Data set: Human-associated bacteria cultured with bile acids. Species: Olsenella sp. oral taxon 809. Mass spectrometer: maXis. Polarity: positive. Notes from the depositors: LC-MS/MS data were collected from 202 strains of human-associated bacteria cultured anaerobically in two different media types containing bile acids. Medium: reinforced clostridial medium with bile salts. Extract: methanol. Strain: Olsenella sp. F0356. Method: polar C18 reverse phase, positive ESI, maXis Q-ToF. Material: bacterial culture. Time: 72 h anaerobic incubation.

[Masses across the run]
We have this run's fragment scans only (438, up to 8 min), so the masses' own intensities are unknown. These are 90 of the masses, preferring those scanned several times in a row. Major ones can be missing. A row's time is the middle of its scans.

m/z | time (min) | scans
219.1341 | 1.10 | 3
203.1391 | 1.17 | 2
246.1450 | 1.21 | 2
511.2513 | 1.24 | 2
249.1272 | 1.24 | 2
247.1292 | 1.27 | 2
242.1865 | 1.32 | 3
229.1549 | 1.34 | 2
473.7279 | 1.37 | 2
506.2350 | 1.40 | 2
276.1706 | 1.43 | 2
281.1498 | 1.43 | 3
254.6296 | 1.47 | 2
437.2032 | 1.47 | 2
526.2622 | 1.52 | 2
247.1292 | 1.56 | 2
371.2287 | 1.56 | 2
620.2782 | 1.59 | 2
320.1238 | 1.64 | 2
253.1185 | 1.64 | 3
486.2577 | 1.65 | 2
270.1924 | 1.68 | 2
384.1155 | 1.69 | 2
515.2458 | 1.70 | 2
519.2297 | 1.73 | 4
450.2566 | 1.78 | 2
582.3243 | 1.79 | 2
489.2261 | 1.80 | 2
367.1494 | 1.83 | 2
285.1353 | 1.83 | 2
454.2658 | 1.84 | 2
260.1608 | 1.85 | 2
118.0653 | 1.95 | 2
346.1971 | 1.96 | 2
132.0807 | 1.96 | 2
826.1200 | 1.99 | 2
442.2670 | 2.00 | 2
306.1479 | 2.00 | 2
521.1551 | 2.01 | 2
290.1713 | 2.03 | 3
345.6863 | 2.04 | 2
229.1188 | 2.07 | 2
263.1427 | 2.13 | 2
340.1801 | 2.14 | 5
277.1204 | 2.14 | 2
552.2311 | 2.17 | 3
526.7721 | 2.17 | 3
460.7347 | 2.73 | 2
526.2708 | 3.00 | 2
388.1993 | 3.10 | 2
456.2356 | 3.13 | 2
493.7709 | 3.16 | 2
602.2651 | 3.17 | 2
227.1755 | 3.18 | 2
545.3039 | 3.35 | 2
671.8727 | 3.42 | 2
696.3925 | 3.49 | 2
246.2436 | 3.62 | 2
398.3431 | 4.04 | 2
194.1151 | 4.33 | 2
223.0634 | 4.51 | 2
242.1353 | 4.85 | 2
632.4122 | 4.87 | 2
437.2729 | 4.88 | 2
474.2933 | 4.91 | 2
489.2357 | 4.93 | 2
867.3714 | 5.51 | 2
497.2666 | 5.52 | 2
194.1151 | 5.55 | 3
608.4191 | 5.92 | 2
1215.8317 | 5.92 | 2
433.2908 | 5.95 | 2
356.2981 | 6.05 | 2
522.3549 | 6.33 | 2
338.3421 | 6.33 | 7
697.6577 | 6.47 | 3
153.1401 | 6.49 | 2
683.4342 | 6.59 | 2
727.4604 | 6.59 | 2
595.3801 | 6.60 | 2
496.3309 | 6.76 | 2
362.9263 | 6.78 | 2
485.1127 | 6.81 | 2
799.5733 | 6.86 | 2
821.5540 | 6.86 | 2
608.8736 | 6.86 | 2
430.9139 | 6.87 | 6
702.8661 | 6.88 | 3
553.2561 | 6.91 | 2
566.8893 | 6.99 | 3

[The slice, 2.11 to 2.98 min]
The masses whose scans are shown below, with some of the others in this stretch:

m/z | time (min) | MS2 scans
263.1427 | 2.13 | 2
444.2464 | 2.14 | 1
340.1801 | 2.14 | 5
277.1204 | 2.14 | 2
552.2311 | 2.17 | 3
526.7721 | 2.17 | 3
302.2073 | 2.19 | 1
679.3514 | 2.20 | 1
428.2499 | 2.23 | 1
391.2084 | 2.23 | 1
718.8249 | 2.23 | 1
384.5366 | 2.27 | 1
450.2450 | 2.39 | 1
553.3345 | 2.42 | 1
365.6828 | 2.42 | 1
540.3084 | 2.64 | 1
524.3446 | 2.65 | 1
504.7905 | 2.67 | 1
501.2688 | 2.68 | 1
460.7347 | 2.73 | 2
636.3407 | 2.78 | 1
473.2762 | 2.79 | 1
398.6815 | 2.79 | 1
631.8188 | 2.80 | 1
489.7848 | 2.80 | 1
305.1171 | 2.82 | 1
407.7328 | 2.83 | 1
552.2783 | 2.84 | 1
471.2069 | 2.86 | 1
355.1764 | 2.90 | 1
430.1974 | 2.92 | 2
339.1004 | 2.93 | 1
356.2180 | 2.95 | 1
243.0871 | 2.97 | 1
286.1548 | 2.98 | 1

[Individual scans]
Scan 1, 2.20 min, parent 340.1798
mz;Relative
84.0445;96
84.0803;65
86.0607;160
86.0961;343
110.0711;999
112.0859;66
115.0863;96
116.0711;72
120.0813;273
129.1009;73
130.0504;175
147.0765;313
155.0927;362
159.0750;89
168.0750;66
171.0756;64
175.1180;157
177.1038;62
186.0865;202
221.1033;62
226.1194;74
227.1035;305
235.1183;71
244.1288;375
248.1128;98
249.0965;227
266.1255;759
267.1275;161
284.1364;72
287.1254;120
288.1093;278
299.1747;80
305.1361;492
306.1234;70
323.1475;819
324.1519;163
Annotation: Fragments with one fitting formula: 130.0504 C5H8NO3+, 120.0813 C8H10N+, 116.0711 C5H10NO2+, 115.0863 C5H11N2O+, 86.0961 C5H12N+, 86.0607 C4H8NO+, 84.0803 C5H10N+, 84.0445 C4H6NO+.

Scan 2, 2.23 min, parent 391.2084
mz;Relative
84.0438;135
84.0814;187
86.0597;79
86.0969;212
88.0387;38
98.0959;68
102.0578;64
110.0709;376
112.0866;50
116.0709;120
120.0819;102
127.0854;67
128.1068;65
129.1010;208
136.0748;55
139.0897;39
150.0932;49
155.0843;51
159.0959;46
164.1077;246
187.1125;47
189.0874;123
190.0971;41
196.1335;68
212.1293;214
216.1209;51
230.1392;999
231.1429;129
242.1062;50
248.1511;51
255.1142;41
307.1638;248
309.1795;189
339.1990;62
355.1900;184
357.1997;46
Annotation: C17H31N2O8+; most likely C17H30N2O8 as [M+H]+. No structure assigned. Confidence 0.86. Likely class: Carboxylic acids and derivatives. This scan alone may not settle the call.
Peak formulas, by exact mass:
309.1795 C16H25N2O4+
307.1638 C16H23N2O4+
230.1392 C11H20NO4+
212.1293 C11H18NO3+
196.1335 C11H18NO2+
189.0874 C7H13N2O4+
187.1125 C13H15O+
164.1077 C10H14NO+
136.0748 C8H10NO+
128.1068 C7H14NO+
116.0709 C5H10NO2+
98.0959 C6H12N+
86.0969 C5H12N+
86.0597 C4H8NO+
84.0814 C5H10N+
84.0438 C4H6NO+
Possible structures for C17H30N2O8 [M+H]+ (probability):
CC(C)CC(NCC(=O)C(O)C(O)C(O)CO)C(=O)N1CCCC1C(=O)O (in silico), p=14%
other, p=86%

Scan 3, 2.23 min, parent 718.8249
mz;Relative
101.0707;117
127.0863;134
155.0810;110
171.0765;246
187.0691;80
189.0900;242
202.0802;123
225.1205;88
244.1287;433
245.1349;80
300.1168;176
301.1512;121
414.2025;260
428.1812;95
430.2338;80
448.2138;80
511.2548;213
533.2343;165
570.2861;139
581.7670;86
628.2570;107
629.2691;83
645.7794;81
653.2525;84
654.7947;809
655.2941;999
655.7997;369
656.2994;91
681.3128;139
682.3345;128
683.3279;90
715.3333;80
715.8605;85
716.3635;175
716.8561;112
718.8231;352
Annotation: Fragments with one fitting formula: 101.0707 C4H9N2O+.

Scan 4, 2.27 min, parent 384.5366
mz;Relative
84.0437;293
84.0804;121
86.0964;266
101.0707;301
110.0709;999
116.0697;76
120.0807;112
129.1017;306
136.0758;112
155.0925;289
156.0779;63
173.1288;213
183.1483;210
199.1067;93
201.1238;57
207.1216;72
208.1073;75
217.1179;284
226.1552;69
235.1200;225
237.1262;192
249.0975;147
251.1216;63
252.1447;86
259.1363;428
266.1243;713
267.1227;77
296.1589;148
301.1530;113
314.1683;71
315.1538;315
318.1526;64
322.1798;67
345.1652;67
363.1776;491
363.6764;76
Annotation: Fragments with one fitting formula: 155.0925 C6H11N4O+, 136.0758 C8H10NO+, 120.0807 C8H10N+, 116.0697 C5H10NO2+, 110.0709 C5H8N3+, 101.0707 C4H9N2O+, 86.0964 C5H12N+, 84.0804 C5H10N+, 84.0437 C4H6NO+.

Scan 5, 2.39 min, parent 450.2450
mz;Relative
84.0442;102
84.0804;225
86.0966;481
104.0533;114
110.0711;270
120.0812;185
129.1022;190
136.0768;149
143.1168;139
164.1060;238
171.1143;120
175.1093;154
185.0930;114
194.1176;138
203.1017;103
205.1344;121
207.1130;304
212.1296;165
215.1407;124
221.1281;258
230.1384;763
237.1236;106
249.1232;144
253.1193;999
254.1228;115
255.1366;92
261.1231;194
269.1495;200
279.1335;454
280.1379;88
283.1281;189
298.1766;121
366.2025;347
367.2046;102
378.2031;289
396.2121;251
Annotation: Probably not a sample metabolite as such: magnesium adduct ion, MgC18H39N4O5Cl+. This scan alone may not settle the call. Confidence 0.72.

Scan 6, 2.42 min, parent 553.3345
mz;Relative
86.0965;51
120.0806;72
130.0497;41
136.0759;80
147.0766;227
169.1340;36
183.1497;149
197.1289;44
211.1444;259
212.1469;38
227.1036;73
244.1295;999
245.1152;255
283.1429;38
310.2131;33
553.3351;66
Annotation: Tentatively CC(C)CC(N)C(=O)N1CCCC1C(=O)NC(C(=O)N1CCCC1C(=O)NC(CCC(N)=O)C(=O)O)C(C)C or a related isomer (C26H44N6O7, [M+H]+). Confidence 0.58.
Peak formulas, by exact mass:
553.3351 C26H45N6O7+ (precursor)
245.1152 C11H13N6O+
244.1295 C10H18N3O4+
211.1444 C11H19N2O2+
197.1289 C10H17N2O2+
183.1497 C10H19N2O+
147.0766 C5H11N2O3+
136.0759 C8H10NO+
130.0497 C5H8NO3+
120.0806 C8H10N+
86.0965 C5H12N+

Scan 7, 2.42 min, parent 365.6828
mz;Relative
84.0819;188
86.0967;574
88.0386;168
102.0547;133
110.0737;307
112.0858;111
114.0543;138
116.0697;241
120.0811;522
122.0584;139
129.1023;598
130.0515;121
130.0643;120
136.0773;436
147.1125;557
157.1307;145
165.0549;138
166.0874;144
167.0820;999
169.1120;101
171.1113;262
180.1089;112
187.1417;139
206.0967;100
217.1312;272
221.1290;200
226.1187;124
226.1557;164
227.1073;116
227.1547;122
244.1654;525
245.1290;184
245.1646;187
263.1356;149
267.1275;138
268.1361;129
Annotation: Fragments with one fitting formula: 147.1125 C6H15N2O2+, 130.0643 C9H8N+, 120.0811 C8H10N+, 116.0697 C5H10NO2+, 114.0543 C5H8NO2+, 102.0547 C4H8NO2+, 88.0386 C3H6NO2+, 86.0967 C5H12N+.

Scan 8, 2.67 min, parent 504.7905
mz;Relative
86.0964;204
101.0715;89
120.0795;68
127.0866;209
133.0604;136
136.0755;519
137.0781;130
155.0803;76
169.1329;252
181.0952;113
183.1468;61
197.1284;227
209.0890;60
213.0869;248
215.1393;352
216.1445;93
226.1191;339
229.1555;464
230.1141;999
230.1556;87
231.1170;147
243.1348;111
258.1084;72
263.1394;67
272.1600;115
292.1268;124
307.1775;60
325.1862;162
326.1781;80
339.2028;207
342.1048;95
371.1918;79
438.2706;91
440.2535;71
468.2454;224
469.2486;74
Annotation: Fragments with one fitting formula: 101.0715 C4H9N2O+, 86.0964 C5H12N+.

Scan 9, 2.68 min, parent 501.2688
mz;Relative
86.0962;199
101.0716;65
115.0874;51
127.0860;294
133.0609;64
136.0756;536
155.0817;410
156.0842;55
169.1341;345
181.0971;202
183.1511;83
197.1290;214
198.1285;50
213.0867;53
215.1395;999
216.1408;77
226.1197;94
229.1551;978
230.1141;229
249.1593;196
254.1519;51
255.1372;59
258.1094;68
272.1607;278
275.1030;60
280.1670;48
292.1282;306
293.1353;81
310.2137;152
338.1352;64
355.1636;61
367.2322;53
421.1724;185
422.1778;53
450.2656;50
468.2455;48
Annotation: Fragments with one fitting formula: 169.1341 C9H17N2O+, 115.0874 C5H11N2O+, 101.0716 C4H9N2O+, 86.0962 C5H12N+.

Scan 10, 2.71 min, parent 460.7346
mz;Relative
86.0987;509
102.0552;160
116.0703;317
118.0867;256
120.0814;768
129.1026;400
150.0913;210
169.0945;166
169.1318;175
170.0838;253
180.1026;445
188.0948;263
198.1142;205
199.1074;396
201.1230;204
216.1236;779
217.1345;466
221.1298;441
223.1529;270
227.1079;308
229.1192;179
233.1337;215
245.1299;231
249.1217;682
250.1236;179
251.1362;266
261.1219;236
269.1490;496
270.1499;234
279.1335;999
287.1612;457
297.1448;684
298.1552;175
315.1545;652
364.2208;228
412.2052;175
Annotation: Fragments with one fitting formula: 129.1026 C6H13N2O+, 120.0814 C8H10N+, 118.0867 C5H12NO2+, 116.0703 C5H10NO2+, 102.0552 C4H8NO2+.

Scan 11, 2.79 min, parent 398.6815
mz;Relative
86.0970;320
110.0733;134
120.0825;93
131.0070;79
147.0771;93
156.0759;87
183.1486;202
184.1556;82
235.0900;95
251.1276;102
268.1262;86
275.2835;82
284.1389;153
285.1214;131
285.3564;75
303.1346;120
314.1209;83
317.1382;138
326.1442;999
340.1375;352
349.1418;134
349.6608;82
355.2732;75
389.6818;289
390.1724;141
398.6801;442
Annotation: Fragments with one fitting formula: 156.0759 C6H10N3O2+, 86.0970 C5H12N+.

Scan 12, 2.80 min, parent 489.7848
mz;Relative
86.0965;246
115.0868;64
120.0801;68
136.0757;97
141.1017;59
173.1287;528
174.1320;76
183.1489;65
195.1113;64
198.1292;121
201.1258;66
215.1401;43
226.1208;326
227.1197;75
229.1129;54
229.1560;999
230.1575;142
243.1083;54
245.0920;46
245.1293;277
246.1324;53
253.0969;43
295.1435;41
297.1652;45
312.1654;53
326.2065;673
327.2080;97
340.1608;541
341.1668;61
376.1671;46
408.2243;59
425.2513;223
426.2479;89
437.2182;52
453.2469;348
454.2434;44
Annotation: Fragments with one fitting formula: 120.0801 C8H10N+, 115.0868 C5H11N2O+, 86.0965 C5H12N+.

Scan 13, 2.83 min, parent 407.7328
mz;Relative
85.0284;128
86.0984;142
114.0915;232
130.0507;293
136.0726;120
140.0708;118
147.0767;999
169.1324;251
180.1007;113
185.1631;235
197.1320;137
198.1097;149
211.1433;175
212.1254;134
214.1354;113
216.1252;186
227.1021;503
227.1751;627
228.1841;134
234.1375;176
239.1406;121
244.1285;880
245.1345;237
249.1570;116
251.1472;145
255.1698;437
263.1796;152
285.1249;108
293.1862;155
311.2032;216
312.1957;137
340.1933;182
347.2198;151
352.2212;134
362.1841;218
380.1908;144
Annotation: Fragments with one fitting formula: 140.0708 C7H10NO2+, 130.0507 C5H8NO3+, 114.0915 C6H12NO+, 85.0284 C4H5O2+.

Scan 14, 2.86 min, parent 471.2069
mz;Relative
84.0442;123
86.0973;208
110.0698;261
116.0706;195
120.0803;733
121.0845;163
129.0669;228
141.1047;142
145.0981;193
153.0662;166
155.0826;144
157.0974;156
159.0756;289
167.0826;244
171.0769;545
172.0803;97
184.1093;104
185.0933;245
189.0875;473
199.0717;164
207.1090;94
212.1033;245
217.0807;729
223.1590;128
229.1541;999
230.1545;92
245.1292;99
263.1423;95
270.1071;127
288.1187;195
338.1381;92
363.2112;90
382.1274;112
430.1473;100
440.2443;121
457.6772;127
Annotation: Fragments with one fitting formula: 159.0756 C6H11N2O3+, 120.0803 C8H10N+, 116.0706 C5H10NO2+, 86.0973 C5H12N+, 84.0442 C4H6NO+.

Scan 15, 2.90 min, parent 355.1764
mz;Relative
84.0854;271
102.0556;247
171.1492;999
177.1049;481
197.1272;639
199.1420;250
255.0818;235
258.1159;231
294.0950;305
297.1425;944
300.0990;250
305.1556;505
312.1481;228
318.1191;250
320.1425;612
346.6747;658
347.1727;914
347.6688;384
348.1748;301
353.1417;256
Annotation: Best ion formula, uncertain: C19H23N4O3+. This scan alone may not settle the call. Some main peaks are unassigned, so the spectrum may be mixed.

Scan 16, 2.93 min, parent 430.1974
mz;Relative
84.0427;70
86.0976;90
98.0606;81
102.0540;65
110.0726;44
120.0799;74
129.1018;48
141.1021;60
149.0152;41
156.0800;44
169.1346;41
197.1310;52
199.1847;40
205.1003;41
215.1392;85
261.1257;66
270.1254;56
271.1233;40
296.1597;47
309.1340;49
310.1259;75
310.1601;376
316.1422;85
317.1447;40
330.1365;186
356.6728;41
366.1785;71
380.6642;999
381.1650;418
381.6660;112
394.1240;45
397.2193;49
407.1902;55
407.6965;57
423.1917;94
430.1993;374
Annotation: Fragments with one fitting formula: 120.0799 C8H10N+, 102.0540 C4H8NO2+, 98.0606 C5H8NO+.

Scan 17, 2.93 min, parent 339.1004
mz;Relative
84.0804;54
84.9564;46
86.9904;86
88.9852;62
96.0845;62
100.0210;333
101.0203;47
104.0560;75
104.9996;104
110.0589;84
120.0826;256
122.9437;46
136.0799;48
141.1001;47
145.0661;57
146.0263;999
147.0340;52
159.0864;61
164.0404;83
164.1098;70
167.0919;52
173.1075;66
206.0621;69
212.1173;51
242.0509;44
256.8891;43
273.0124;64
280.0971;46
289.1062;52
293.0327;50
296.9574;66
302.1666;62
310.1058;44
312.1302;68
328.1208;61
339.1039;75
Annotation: Best ion formula, uncertain: C15H19N2O5S+. Confidence 0.57.
Peak formulas, by exact mass:
339.1039 C15H19N2O5S+ (precursor)
173.1075 C11H13N2+
146.0263 C5H8NO2S+
136.0799 C5H14NOS+
104.9996 C3H5O2S+
100.0210 C4H6NS+
86.9904 C3H3OS+
84.0804 C5H10N+

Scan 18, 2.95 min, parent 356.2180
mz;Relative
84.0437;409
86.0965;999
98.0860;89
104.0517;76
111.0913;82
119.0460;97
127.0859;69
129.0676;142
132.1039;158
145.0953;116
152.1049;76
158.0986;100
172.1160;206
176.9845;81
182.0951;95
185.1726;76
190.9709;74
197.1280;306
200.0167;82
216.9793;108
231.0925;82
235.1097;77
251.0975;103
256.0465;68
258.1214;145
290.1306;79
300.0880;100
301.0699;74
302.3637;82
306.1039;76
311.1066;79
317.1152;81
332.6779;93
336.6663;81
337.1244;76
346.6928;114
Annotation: Best ion formula, uncertain: C17H30N3O5+. Confidence 0.90.
Peak formulas, by exact mass:
258.1214 C11H18N2O5+•
197.1280 C10H17N2O2+
127.0859 C6H11N2O+
119.0460 C3H7N2O3+
111.0913 C6H11N2+
86.0965 C5H12N+
84.0437 C4H6NO+

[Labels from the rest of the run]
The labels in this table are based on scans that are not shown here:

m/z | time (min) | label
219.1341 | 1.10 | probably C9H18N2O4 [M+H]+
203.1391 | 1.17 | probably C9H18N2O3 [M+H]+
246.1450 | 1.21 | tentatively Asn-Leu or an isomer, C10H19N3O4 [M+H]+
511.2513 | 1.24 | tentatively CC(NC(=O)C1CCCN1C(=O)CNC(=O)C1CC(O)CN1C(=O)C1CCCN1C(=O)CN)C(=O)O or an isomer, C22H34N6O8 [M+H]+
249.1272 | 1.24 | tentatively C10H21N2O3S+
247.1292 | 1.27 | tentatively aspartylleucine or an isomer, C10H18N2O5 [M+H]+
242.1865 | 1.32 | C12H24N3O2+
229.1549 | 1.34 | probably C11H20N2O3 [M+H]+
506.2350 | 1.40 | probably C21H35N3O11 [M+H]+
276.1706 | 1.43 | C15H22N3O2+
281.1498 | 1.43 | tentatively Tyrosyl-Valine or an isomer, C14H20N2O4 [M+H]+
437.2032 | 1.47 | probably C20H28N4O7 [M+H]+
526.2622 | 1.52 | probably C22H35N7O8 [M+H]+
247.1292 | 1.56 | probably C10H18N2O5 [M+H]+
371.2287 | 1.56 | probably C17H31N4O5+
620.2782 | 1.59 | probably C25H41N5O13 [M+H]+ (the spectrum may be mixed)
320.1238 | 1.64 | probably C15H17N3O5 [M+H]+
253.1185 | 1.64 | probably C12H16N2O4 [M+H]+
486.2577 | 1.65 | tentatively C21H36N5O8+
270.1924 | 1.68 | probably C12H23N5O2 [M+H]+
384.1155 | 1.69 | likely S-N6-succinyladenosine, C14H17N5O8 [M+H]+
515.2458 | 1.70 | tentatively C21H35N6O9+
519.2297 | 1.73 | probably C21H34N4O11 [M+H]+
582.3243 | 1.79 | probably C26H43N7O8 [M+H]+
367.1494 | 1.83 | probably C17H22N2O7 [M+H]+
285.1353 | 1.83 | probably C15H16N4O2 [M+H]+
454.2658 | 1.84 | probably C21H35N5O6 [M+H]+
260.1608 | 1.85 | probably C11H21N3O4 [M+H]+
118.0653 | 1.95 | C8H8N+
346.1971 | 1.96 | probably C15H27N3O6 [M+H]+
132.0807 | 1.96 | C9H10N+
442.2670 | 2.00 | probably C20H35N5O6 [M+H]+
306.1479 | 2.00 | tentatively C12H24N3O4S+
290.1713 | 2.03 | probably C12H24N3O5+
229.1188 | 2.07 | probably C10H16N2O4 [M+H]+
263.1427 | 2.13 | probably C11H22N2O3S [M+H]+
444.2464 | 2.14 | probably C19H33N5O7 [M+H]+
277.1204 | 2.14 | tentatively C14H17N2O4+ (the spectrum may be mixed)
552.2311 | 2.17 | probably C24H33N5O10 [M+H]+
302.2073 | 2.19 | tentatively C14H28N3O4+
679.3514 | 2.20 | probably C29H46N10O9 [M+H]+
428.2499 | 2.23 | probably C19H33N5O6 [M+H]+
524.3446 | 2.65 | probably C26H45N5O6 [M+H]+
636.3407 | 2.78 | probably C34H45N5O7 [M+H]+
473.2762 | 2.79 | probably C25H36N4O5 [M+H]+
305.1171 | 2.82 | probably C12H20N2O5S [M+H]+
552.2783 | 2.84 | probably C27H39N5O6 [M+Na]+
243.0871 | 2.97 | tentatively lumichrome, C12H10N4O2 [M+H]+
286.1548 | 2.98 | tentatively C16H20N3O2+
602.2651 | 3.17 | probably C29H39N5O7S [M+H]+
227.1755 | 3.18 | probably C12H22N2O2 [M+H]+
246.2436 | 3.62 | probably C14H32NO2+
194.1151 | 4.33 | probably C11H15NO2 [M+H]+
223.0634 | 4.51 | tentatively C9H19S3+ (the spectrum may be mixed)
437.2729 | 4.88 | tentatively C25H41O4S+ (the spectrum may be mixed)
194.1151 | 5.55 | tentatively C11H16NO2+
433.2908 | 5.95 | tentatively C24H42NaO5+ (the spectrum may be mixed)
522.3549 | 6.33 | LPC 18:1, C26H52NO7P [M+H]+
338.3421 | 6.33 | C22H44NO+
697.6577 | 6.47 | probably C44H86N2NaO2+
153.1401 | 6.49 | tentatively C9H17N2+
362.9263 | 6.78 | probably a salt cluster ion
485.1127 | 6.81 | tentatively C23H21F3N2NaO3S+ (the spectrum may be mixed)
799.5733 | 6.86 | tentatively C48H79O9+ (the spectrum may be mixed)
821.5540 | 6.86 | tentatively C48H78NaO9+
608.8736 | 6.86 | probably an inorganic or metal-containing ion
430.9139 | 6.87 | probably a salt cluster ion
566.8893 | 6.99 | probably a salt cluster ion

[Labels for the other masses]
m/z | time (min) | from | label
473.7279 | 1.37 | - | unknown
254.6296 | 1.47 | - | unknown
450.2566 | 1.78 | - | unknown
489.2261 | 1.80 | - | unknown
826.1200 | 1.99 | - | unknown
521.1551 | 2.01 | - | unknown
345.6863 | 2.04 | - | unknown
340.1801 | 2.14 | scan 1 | unknown
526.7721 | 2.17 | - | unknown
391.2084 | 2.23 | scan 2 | probably C17H30N2O8 [M+H]+
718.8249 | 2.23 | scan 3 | unknown
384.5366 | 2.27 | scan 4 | unknown
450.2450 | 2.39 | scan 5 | probably a magnesium adduct ion
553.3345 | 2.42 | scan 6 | tentatively CC(C)CC(N)C(=O)N1CCCC1C(=O)NC(C(=O)N1CCCC1C(=O)NC(CCC(N)=O)C(=O)O)C(C)C or an isomer, C26H44N6O7 [M+H]+
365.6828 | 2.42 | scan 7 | unknown
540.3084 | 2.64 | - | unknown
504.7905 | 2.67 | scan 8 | unknown
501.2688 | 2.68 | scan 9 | unknown
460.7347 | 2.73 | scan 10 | unknown
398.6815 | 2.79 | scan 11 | unknown
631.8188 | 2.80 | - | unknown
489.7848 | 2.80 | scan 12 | unknown
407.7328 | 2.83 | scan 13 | unknown
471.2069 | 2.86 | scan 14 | unknown
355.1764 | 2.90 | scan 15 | tentatively C19H23N4O3+ (the spectrum may be mixed)
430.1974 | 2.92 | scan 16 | unknown
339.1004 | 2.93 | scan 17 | tentatively C15H19N2O5S+
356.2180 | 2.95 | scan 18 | tentatively C17H30N3O5+
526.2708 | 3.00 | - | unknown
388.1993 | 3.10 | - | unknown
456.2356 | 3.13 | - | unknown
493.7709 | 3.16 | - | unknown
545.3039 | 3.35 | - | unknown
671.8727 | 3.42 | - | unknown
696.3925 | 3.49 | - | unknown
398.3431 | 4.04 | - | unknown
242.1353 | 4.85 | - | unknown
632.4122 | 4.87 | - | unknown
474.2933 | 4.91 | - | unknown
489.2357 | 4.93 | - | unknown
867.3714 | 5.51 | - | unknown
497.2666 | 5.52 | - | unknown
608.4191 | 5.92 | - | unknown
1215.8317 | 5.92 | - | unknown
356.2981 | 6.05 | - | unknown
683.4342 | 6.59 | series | probably an ethoxylated polymer, in a series with steps of C2H4O
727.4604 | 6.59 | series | probably an ethoxylated polymer, in a series with steps of C2H4O
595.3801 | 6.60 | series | probably an ethoxylated polymer, in a series with steps of C2H4O
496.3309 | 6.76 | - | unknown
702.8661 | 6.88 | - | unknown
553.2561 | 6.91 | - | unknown